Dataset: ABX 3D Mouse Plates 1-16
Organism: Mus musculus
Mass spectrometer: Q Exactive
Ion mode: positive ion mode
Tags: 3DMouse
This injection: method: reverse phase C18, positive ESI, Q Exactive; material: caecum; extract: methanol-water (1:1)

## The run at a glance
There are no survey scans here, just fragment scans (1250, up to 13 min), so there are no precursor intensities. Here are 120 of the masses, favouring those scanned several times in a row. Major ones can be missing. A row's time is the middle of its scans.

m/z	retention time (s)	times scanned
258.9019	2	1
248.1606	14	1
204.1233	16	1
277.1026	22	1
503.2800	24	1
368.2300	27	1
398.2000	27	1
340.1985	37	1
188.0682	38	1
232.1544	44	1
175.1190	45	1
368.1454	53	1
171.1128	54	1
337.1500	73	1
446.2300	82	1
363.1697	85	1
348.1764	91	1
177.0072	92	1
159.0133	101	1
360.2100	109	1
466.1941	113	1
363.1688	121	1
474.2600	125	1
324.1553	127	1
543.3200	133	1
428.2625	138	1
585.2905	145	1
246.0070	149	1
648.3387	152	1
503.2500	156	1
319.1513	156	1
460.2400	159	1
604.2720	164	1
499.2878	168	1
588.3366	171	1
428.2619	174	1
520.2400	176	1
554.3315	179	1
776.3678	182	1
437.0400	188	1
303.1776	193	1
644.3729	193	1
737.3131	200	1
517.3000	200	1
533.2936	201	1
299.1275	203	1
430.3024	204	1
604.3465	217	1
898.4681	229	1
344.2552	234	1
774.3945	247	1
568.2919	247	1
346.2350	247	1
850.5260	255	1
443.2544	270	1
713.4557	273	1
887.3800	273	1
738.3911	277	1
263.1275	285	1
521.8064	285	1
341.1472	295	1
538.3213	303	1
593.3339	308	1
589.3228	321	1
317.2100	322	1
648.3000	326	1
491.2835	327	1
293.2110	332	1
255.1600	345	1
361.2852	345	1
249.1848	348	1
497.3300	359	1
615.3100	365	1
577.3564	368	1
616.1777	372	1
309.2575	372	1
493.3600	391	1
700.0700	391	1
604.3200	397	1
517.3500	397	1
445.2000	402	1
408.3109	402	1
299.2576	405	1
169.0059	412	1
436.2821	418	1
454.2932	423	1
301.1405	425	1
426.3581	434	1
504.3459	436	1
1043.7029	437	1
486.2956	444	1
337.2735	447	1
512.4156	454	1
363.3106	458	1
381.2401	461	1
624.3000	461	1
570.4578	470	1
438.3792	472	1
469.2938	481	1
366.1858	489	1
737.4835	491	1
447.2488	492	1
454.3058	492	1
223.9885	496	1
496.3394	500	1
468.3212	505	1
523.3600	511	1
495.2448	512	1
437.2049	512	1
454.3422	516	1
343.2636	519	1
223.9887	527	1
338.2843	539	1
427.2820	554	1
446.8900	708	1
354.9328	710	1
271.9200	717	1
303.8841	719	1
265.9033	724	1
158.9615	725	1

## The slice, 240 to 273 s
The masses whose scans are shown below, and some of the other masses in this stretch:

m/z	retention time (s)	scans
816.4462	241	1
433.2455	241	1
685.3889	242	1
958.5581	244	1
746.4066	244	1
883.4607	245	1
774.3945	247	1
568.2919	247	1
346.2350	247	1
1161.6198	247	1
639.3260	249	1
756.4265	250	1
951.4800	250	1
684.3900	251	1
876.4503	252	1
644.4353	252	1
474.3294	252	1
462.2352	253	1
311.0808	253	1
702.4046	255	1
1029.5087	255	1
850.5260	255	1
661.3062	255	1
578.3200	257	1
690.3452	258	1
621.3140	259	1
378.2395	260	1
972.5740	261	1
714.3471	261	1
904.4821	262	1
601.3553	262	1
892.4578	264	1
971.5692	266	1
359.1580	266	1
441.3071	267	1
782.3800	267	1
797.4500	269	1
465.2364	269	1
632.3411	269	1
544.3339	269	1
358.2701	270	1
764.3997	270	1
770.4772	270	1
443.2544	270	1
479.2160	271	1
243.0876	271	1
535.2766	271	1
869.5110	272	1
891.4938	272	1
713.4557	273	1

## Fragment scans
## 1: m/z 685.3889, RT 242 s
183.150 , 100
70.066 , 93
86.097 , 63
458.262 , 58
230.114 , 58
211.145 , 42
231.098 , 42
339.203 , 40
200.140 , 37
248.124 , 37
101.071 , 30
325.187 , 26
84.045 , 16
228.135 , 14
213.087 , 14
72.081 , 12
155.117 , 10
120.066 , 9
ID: Tentative composition C30H53N8O10+. Estimated probability 0.70.
Peaks:
70.066 = C4H8N+
72.081 = C4H10N+
84.045 = C4H6NO+
86.097 = C5H12N+
101.071 = C4H9N2O+
120.066 = C4H10NO3+
155.117 = C8H15N2O+
183.150 = C10H19N2O+
200.140 = C9H18N3O2+
211.145 = C11H19N2O2+
213.087 = C9H13N2O4+
228.135 = C10H18N3O3+
230.114 = C9H16N3O4+
231.098 = C9H15N2O5+
248.124 = C9H18N3O5+
325.187 = C15H25N4O4+
458.262 = C20H36N5O7+

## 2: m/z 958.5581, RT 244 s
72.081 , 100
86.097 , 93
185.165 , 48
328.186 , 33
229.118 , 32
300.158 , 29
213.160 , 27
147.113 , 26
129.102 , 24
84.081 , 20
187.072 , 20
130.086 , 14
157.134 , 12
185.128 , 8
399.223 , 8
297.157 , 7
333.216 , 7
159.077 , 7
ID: Likely formula C42H75N11O14 ([M+H]+, ion C42H76N11O14+). Estimated probability 0.89. Likely class: Carboxylic acids and derivatives.
Peaks:
72.081 = C4H10N+
84.081 = C5H10N+
86.097 = C5H12N+
130.086 = C6H12NO2+
147.113 = C6H15N2O2+
157.134 = C8H17N2O+
159.077 = C6H11N2O3+
185.128 = C9H17N2O2+
185.165 = C10H21N2O+
187.072 = C7H11N2O4+
213.160 = C11H21N2O2+
229.118 = C10H17N2O4+
300.158 = C14H18N7O+
328.186 = C15H26N3O5+
333.216 = C15H25N8O+

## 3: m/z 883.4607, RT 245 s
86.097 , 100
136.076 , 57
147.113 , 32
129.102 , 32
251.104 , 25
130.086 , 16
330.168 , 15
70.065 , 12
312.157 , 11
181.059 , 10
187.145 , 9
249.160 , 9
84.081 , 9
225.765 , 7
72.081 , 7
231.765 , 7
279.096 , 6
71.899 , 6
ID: By mass alone: 147.113 C6H15N2O2+, 136.076 C8H10NO+, 130.086 C6H12NO2+, 86.097 C5H12N+, 84.081 C5H10N+, 72.081 C4H10N+, 70.065 C4H8N+. Commonly read as 136.076 (tyrosine immonium), 86.097 (leucine or isoleucine immonium), though other structures fit.

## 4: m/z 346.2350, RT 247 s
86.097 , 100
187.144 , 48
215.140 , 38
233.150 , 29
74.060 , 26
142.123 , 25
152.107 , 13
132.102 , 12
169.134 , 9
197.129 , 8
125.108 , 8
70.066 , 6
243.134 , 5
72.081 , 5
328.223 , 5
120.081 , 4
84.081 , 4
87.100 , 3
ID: Likely formula C16H31N3O5 ([M+H]+, ion C16H32N3O5+). Estimated probability 0.96.
Peaks:
70.066 = C4H8N+
72.081 = C4H10N+
74.060 = C3H8NO+
86.097 = C5H12N+
125.108 = C7H13N2+
132.102 = C6H14NO2+
142.123 = C8H16NO+
152.107 = C9H14NO+ (loss of C7H18N2O4)
169.134 = C9H17N2O+ (loss of C7H15NO4)
187.144 = C9H19N2O2+ (loss of C7H13NO3)
197.129 = C10H17N2O2+ (loss of C6H15NO3)
215.140 = C10H19N2O3+ (loss of C6H13NO2)
233.150 = C10H21N2O4+ (loss of C6H11NO)
243.134 = C11H19N2O4+ (loss of C5H13NO)
328.223 = C16H30N3O4+ (loss of H2O)
Candidates for C16H31N3O5 [M+H]+, with the chance of each:
13% Thr-Ile-Ile, CCC(C)C(NC(=O)C(NC(=O)C(N)C(C)O)C(C)CC)C(=O)O
7% Thr-Ile-Leu, CCC(C)C(NC(=O)C(N)C(C)O)C(=O)NC(CC(C)C)C(=O)O
5% Thr-Leu-Ile, CCC(C)C(NC(=O)C(CC(C)C)NC(=O)C(N)C(C)O)C(=O)O
75% not listed

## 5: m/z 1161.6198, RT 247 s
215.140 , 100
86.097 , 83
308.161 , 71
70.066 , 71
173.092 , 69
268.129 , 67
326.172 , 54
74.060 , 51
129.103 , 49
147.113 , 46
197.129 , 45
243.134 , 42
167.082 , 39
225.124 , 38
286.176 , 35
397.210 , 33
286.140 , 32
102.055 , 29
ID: Tentative composition C50H89N12O17S+. Estimated probability 0.53.
Peaks:
70.066 = C4H8N+
74.060 = C3H8NO+
86.097 = C5H12N+
102.055 = C4H8NO2+
147.113 = C6H15N2O2+
173.092 = C7H13N2O3+
215.140 = C10H19N2O3+

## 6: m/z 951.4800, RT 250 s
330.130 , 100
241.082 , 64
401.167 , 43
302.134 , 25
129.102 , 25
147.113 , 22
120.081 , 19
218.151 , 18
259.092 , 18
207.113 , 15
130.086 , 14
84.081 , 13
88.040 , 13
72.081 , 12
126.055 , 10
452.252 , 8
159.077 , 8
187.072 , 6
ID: By mass alone: 159.077 C6H11N2O3+, 147.113 C6H15N2O2+, 130.086 C6H12NO2+, 126.055 C6H8NO2+, 120.081 C8H10N+, 88.040 C3H6NO2+, 84.081 C5H10N+, 72.081 C4H10N+. Commonly read as 120.081 (phenylalanine immonium), though other structures fit.

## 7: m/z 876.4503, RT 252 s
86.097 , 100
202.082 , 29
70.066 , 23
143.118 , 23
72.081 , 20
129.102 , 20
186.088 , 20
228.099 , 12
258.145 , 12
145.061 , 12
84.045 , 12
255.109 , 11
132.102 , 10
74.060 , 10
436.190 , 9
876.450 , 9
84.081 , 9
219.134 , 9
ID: By mass alone: 145.061 C5H9N2O3+, 143.118 C7H15N2O+, 132.102 C6H14NO2+, 86.097 C5H12N+, 84.081 C5H10N+, 84.045 C4H6NO+, 74.060 C3H8NO+, 72.081 C4H10N+, 70.066 C4H8N+. Commonly read as 70.066 (proline immonium), though other structures fit.

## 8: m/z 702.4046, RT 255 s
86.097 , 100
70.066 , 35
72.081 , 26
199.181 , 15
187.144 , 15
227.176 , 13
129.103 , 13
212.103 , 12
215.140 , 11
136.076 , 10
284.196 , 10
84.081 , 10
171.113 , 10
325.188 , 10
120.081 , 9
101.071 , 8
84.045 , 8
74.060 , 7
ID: Tentative composition C31H56N7O11+. Another ion of the same compound would help confirm this. Estimated probability 0.72.
Peaks:
70.066 = C4H8N+
72.081 = C4H10N+
74.060 = C3H8NO+
84.045 = C4H6NO+
84.081 = C5H10N+
86.097 = C5H12N+
101.071 = C4H9N2O+
120.081 = C8H10N+
136.076 = C8H10NO+
171.113 = C8H15N2O2+
187.144 = C9H19N2O2+
199.181 = C11H23N2O+
212.103 = C9H14N3O3+
215.140 = C10H19N2O3+
227.176 = C12H23N2O2+
284.196 = C14H26N3O3+
325.188 = C15H25N4O4+

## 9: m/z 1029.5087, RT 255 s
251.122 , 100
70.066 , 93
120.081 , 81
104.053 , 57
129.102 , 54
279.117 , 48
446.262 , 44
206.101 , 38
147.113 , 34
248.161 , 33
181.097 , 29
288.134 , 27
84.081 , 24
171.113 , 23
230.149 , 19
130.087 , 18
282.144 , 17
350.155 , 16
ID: Tentative composition C48H73N10O13S+. Estimated probability 0.72.
Peaks:
70.066 = C4H8N+
84.081 = C5H10N+
104.053 = C4H10NS+
120.081 = C8H10N+
130.087 = C6H12NO2+
147.113 = C6H15N2O2+
171.113 = C8H15N2O2+
181.097 = C9H13N2O2+
230.149 = C10H20N3O3+
248.161 = C10H22N3O4+
Candidates for C48H72N10O13S [M+H]+, with the chance of each:
12% CSCCC(N)C(=O)NC(Cc1ccccc1)C(=O)NC(C)C(=O)NC(CO)C(=O)NC(Cc1ccccc1)C(=O)N1CCCC1C(=O)NC(C(=O)NC(C(=O)NC(CCCCN)C(=O)O)C(C)O)C(C)O (in silico)
88% not listed

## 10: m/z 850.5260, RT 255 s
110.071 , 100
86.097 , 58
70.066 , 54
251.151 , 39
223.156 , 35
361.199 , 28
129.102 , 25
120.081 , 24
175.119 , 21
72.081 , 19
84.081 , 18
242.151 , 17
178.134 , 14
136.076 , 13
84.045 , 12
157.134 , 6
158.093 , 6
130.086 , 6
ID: By mass alone: 158.093 C6H12N3O2+, 157.134 C8H17N2O+, 136.076 C8H10NO+, 130.086 C6H12NO2+, 120.081 C8H10N+, 110.071 C5H8N3+, 86.097 C5H12N+, 84.081 C5H10N+, 84.045 C4H6NO+, 72.081 C4H10N+, 70.066 C4H8N+. Commonly read as 120.081 (phenylalanine immonium), 110.071 (histidine immonium), 86.097 (leucine or isoleucine immonium), though other structures fit.

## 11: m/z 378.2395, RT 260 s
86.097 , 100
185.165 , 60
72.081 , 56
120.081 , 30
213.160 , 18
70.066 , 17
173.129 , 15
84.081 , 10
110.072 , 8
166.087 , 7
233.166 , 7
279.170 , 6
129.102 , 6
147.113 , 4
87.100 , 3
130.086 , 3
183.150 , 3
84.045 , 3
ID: Likely formula C20H31N3O4 ([M+H]+, ion C20H32N3O4+). Estimated probability 0.98. Likely class: Polypeptides.
Peaks:
70.066 = C4H8N+
72.081 = C4H10N+
84.081 = C5H10N+
86.097 = C5H12N+
110.072 = C5H8N3+
120.081 = C8H10N+
147.113 = C6H15N2O2+
166.087 = C9H12NO2+
173.129 = C8H17N2O2+
185.165 = C10H21N2O+ (loss of C10H11NO3)
213.160 = C11H21N2O2+ (loss of C9H11NO2)
233.166 = C14H21N2O+ (loss of C6H11NO3)
279.170 = C15H23N2O3+ (loss of C5H9NO)
Candidates for C20H31N3O4 [M+H]+, with the chance of each:
19% Val-Leu-Phe, CC(C)CC(NC(=O)C(N)C(C)C)C(=O)NC(Cc1ccccc1)C(=O)O
8% Val-Ile-Phe, CCC(C)C(NC(=O)C(N)C(C)C)C(=O)NC(Cc1ccccc1)C(=O)O
73% not listed

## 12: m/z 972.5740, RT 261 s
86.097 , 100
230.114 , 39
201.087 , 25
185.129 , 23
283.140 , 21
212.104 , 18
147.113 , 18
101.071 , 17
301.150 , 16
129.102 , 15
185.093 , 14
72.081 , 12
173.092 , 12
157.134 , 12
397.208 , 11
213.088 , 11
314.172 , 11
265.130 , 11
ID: By mass alone: 173.092 C7H13N2O3+, 157.134 C8H17N2O+, 147.113 C6H15N2O2+, 101.071 C4H9N2O+, 86.097 C5H12N+, 72.081 C4H10N+. Commonly read as 86.097 (leucine or isoleucine immonium), though other structures fit.

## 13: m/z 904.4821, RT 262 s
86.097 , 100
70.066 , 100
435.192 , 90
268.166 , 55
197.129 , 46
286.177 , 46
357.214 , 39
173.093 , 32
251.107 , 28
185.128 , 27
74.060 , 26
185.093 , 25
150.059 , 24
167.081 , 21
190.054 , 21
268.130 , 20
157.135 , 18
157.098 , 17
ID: Likely formula C39H69N9O13S ([M+H]+, ion C39H70N9O13S+). Estimated probability 0.82.
Peaks:
70.066 = C4H8N+
74.060 = C3H8NO+
86.097 = C5H12N+
150.059 = C5H12NO2S+
157.098 = C7H13N2O2+
157.135 = C8H17N2O+
167.081 = C8H11N2O2+
173.093 = C7H13N2O3+
185.128 = C9H17N2O2+
190.054 = C7H12NO3S+

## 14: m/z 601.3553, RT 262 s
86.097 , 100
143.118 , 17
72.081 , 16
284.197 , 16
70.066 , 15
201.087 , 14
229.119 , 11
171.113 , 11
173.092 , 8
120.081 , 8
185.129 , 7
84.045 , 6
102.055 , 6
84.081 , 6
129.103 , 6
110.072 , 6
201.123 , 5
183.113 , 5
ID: Candidate ion formulas, none certain: C27H49N6O9+ 0.72. The first would be C27H48N6O9 as [M+H]+. Under C27H49N6O9+: fragment formulas: 284.197 C14H26N3O3+, 229.119 C10H17N2O4+, 201.123 C9H17N2O3+, 201.087 C8H13N2O4+, 185.129 C9H17N2O2+, 183.113 C9H15N2O2+, 173.092 C7H13N2O3+, 171.113 C8H15N2O2+, 143.118 C7H15N2O+, 120.081 C8H10N+, 110.072 C5H8N3+, 102.055 C4H8NO2+, 86.097 C5H12N+, 84.081 C5H10N+, 84.045 C4H6NO+, 72.081 C4H10N+, 70.066 C4H8N+.

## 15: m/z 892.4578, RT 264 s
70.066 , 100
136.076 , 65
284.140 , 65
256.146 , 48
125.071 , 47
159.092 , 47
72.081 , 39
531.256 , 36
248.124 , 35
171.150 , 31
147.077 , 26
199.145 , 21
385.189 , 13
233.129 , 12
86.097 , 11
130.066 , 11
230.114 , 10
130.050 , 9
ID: Likely CC(C)C(N)C(=O)NC(C(=O)NC(Cc1ccc(O)cc1)C(=O)N1CCCC1C(=O)NC(Cc1c[nH]c2ccccc12)C(=O)NC(C(=O)NC(CCC(N)=O)C(=O)O)C(C)O)C(C)C or a close isomer (C44H61N9O11, [M+H]+). Estimated probability 0.77. Likely class: Polypeptides.
Peaks:
70.066 = C4H8N+
72.081 = C4H10N+
86.097 = C5H12N+
125.071 = C6H9N2O+
130.050 = C5H8NO3+
130.066 = C9H8N+
136.076 = C8H10NO+
147.077 = C5H11N2O3+
159.092 = C10H11N2+
171.150 = C9H19N2O+
199.145 = C10H19N2O2+
233.129 = C13H17N2O2+
248.124 = C9H18N3O5+
256.146 = C17H20O2+•
284.140 = C16H18N3O2+

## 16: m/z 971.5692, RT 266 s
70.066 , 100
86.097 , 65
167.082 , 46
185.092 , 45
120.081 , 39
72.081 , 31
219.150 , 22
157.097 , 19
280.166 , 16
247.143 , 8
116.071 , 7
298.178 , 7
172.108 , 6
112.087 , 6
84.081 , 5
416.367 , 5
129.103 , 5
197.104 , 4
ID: Tentative composition C46H75N12O11+. Estimated probability 0.64.
Peaks:
70.066 = C4H8N+
72.081 = C4H10N+
84.081 = C5H10N+
86.097 = C5H12N+
112.087 = C5H10N3+
116.071 = C5H10NO2+
120.081 = C8H10N+
157.097 = C7H13N2O2+
167.082 = C8H11N2O2+
172.108 = C7H14N3O2+
185.092 = C8H13N2O3+
197.104 = C8H13N4O2+
219.150 = C13H19N2O+
280.166 = C14H22N3O3+
298.178 = C15H20N7+

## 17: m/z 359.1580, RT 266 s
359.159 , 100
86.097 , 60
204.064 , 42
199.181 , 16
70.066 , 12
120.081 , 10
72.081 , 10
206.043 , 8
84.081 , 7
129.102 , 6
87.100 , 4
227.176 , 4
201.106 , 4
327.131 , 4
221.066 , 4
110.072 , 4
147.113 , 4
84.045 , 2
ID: Likely formula C17H24N2O5 ([M+Na]+, ion C17H24N2NaO5+). Estimated probability 0.76.
Peaks:
70.066 = C4H8N+
72.081 = C4H10N+
84.081 = C5H10N+
86.097 = C5H12N+
120.081 = C8H10N+
147.113 = C6H15N2O2+
204.064 = C9H11NNaO3+ (loss of C8H13NO2)
206.043 = C8H9NNaO4+ (loss of C9H15NO)
359.159 = C17H24N2NaO5+ (precursor)

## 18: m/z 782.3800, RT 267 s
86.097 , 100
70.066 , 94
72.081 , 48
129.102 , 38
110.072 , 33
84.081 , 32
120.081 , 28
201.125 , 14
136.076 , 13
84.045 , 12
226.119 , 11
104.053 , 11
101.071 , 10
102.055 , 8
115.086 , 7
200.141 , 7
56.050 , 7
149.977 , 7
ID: By mass alone: 136.076 C8H10NO+, 120.081 C8H10N+, 110.072 C5H8N3+, 102.055 C4H8NO2+, 101.071 C4H9N2O+, 86.097 C5H12N+, 84.081 C5H10N+, 84.045 C4H6NO+, 72.081 C4H10N+, 70.066 C4H8N+. Commonly read as 120.081 (phenylalanine immonium), 110.072 (histidine immonium), 86.097 (leucine or isoleucine immonium), though other structures fit.

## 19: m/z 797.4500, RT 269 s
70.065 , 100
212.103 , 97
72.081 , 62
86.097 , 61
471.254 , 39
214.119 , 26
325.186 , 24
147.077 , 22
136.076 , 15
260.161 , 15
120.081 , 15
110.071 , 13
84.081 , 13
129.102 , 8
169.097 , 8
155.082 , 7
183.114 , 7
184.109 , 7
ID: Likely formula C35H60N10O11 ([M+H]+, ion C35H61N10O11+). Estimated probability 0.77. Likely class: Polypeptides.
Peaks:
70.065 = C4H8N+
72.081 = C4H10N+
84.081 = C5H10N+
86.097 = C5H12N+
110.071 = C5H8N3+
120.081 = C8H10N+
136.076 = C8H10NO+
147.077 = C5H11N2O3+
155.082 = C7H11N2O2+
169.097 = C8H13N2O2+
183.114 = C9H15N2O2+
184.109 = C8H14N3O2+
212.103 = C9H14N3O3+
214.119 = C9H16N3O3+
260.161 = C11H22N3O4+
325.186 = C14H29O8+

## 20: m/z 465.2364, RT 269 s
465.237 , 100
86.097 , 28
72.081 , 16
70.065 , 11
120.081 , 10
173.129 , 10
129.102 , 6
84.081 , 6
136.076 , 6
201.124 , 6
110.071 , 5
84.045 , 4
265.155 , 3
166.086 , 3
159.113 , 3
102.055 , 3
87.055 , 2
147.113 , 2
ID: By mass alone: 173.129 C8H17N2O2+, 159.113 C7H15N2O2+, 147.113 C6H15N2O2+, 136.076 C8H10NO+, 120.081 C8H10N+, 110.071 C5H8N3+, 102.055 C4H8NO2+, 87.055 C3H7N2O+, 86.097 C5H12N+, 84.081 C5H10N+, 84.045 C4H6NO+, 72.081 C4H10N+, 70.065 C4H8N+. Commonly read as 136.076 (tyrosine immonium), 120.081 (phenylalanine immonium), 110.071 (histidine immonium), though other structures fit.

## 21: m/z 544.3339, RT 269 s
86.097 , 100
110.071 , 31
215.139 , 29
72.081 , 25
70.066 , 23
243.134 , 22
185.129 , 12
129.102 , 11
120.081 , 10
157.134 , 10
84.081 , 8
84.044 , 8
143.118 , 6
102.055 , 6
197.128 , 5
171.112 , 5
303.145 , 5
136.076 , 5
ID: Tentative composition C25H46N5O8+. Estimated probability 0.69.
Peaks:
70.066 = C4H8N+
72.081 = C4H10N+
84.044 = C4H6NO+
84.081 = C5H10N+
86.097 = C5H12N+
102.055 = C4H8NO2+
110.071 = C5H8N3+
120.081 = C8H10N+
136.076 = C8H10NO+
143.118 = C7H15N2O+
157.134 = C8H17N2O+
171.112 = C8H15N2O2+
185.129 = C9H17N2O2+
197.128 = C10H17N2O2+
215.139 = C10H19N2O3+
243.134 = C11H19N2O4+
303.145 = C14H23O7+

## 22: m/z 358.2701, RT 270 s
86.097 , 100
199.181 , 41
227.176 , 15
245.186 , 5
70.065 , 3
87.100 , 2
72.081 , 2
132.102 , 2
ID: Likely formula C18H35N3O4 ([M+H]+, ion C18H36N3O4+). Estimated probability 0.99.
Peaks:
86.097 = C5H12N+
199.181 = C11H23N2O+ (loss of C7H13NO3)
227.176 = C12H23N2O2+ (loss of C6H13NO2)
245.186 = C12H25N2O3+ (loss of C6H11NO)
Candidates for C18H35N3O4 [M+H]+, with the chance of each:
15% Leu-leu-leu, CC(C)CC(N)C(=O)NC(CC(C)C)C(=O)NC(CC(C)C)C(=O)O
4% Ile-Ile-Ile, CCC(C)C(N)C(=O)NC(C(=O)NC(C(=O)O)C(C)CC)C(C)CC
81% not listed

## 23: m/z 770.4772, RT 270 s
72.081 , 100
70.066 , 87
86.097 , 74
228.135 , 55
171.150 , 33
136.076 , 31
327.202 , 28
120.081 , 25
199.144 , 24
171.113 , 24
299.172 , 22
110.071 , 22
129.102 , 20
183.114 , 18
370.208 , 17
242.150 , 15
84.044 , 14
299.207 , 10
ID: By mass alone: 171.150 C9H19N2O+, 136.076 C8H10NO+, 120.081 C8H10N+, 110.071 C5H8N3+, 86.097 C5H12N+, 84.044 C4H6NO+, 72.081 C4H10N+, 70.066 C4H8N+. Commonly read as 136.076 (tyrosine immonium), 120.081 (phenylalanine immonium), 110.071 (histidine immonium), though other structures fit.

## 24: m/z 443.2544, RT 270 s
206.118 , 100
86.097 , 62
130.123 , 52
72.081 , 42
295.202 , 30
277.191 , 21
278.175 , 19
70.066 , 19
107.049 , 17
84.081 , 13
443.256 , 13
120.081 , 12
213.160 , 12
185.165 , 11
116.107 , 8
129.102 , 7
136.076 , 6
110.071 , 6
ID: Candidate ion formulas, none certain: C25H35N2O5+ 0.77. The first would be C25H34N2O5 as [M+H]+. Under C25H35N2O5+: assigned product ions: 295.202 C16H27N2O3+, 278.175 C16H24NO3+, 277.191 C16H25N2O2+, 213.160 C11H21N2O2+, 206.118 C12H16NO2+, 185.165 C10H21N2O+, 136.076 C8H10NO+, 130.123 C7H16NO+, 120.081 C8H10N+, 116.107 C6H14NO+, 107.049 C7H7O+, 86.097 C5H12N+, 84.081 C5H10N+, 72.081 C4H10N+, 70.066 C4H8N+.

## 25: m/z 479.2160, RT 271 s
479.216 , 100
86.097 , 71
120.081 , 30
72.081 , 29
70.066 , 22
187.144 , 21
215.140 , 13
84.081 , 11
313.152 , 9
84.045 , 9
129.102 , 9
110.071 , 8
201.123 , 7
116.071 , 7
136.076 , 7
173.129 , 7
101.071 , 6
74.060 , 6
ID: By mass alone: 173.129 C8H17N2O2+, 136.076 C8H10NO+, 120.081 C8H10N+, 116.071 C5H10NO2+, 110.071 C5H8N3+, 101.071 C4H9N2O+, 86.097 C5H12N+, 84.081 C5H10N+, 84.045 C4H6NO+, 74.060 C3H8NO+, 72.081 C4H10N+, 70.066 C4H8N+. Commonly read as 120.081 (phenylalanine immonium), 86.097 (leucine or isoleucine immonium), 84.081 (lysine or pipecolate immonium), though other structures fit.

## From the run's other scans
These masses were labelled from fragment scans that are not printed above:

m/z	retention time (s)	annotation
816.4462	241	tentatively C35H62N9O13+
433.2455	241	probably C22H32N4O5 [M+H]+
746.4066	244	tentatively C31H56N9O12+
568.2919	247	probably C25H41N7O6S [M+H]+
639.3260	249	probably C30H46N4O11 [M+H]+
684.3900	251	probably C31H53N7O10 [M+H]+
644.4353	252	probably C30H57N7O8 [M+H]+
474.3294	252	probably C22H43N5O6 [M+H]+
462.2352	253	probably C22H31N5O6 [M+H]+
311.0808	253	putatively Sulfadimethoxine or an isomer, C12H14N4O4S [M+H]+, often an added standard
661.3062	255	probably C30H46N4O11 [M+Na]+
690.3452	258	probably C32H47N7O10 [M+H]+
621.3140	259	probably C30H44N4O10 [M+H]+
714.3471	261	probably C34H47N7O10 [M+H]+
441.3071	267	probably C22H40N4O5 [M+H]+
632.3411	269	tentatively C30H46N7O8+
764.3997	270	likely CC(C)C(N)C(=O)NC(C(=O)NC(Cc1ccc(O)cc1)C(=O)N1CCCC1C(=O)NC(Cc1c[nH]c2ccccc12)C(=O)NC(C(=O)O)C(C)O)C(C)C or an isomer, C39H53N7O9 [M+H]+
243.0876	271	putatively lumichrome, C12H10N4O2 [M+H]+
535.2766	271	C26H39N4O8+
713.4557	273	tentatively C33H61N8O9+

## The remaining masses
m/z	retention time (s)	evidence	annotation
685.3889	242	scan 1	tentatively C30H53N8O10+
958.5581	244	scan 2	probably C42H75N11O14 [M+H]+
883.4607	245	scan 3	no label
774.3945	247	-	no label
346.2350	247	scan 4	probably C16H31N3O5 [M+H]+
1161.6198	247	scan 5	tentatively C50H89N12O17S+
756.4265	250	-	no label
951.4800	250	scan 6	no label
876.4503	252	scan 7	no label
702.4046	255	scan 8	tentatively C31H56N7O11+
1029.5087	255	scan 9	tentatively C48H73N10O13S+
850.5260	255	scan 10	no label
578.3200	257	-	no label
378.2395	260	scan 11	probably C20H31N3O4 [M+H]+
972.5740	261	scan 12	no label
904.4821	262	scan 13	probably C39H69N9O13S [M+H]+
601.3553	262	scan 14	no label
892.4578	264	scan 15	likely CC(C)C(N)C(=O)NC(C(=O)NC(Cc1ccc(O)cc1)C(=O)N1CCCC1C(=O)NC(Cc1c[nH]c2ccccc12)C(=O)NC(C(=O)NC(CCC(N)=O)C(=O)O)C(C)O)C(C)C or an isomer, C44H61N9O11 [M+H]+
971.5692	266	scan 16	tentatively C46H75N12O11+
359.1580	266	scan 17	probably C17H24N2O5 [M+Na]+
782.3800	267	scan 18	no label
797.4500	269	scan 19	probably C35H60N10O11 [M+H]+
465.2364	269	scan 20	no label
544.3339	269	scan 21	tentatively C25H46N5O8+
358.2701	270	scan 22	probably C18H35N3O4 [M+H]+
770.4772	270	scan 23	no label
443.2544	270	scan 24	no label
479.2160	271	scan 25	no label
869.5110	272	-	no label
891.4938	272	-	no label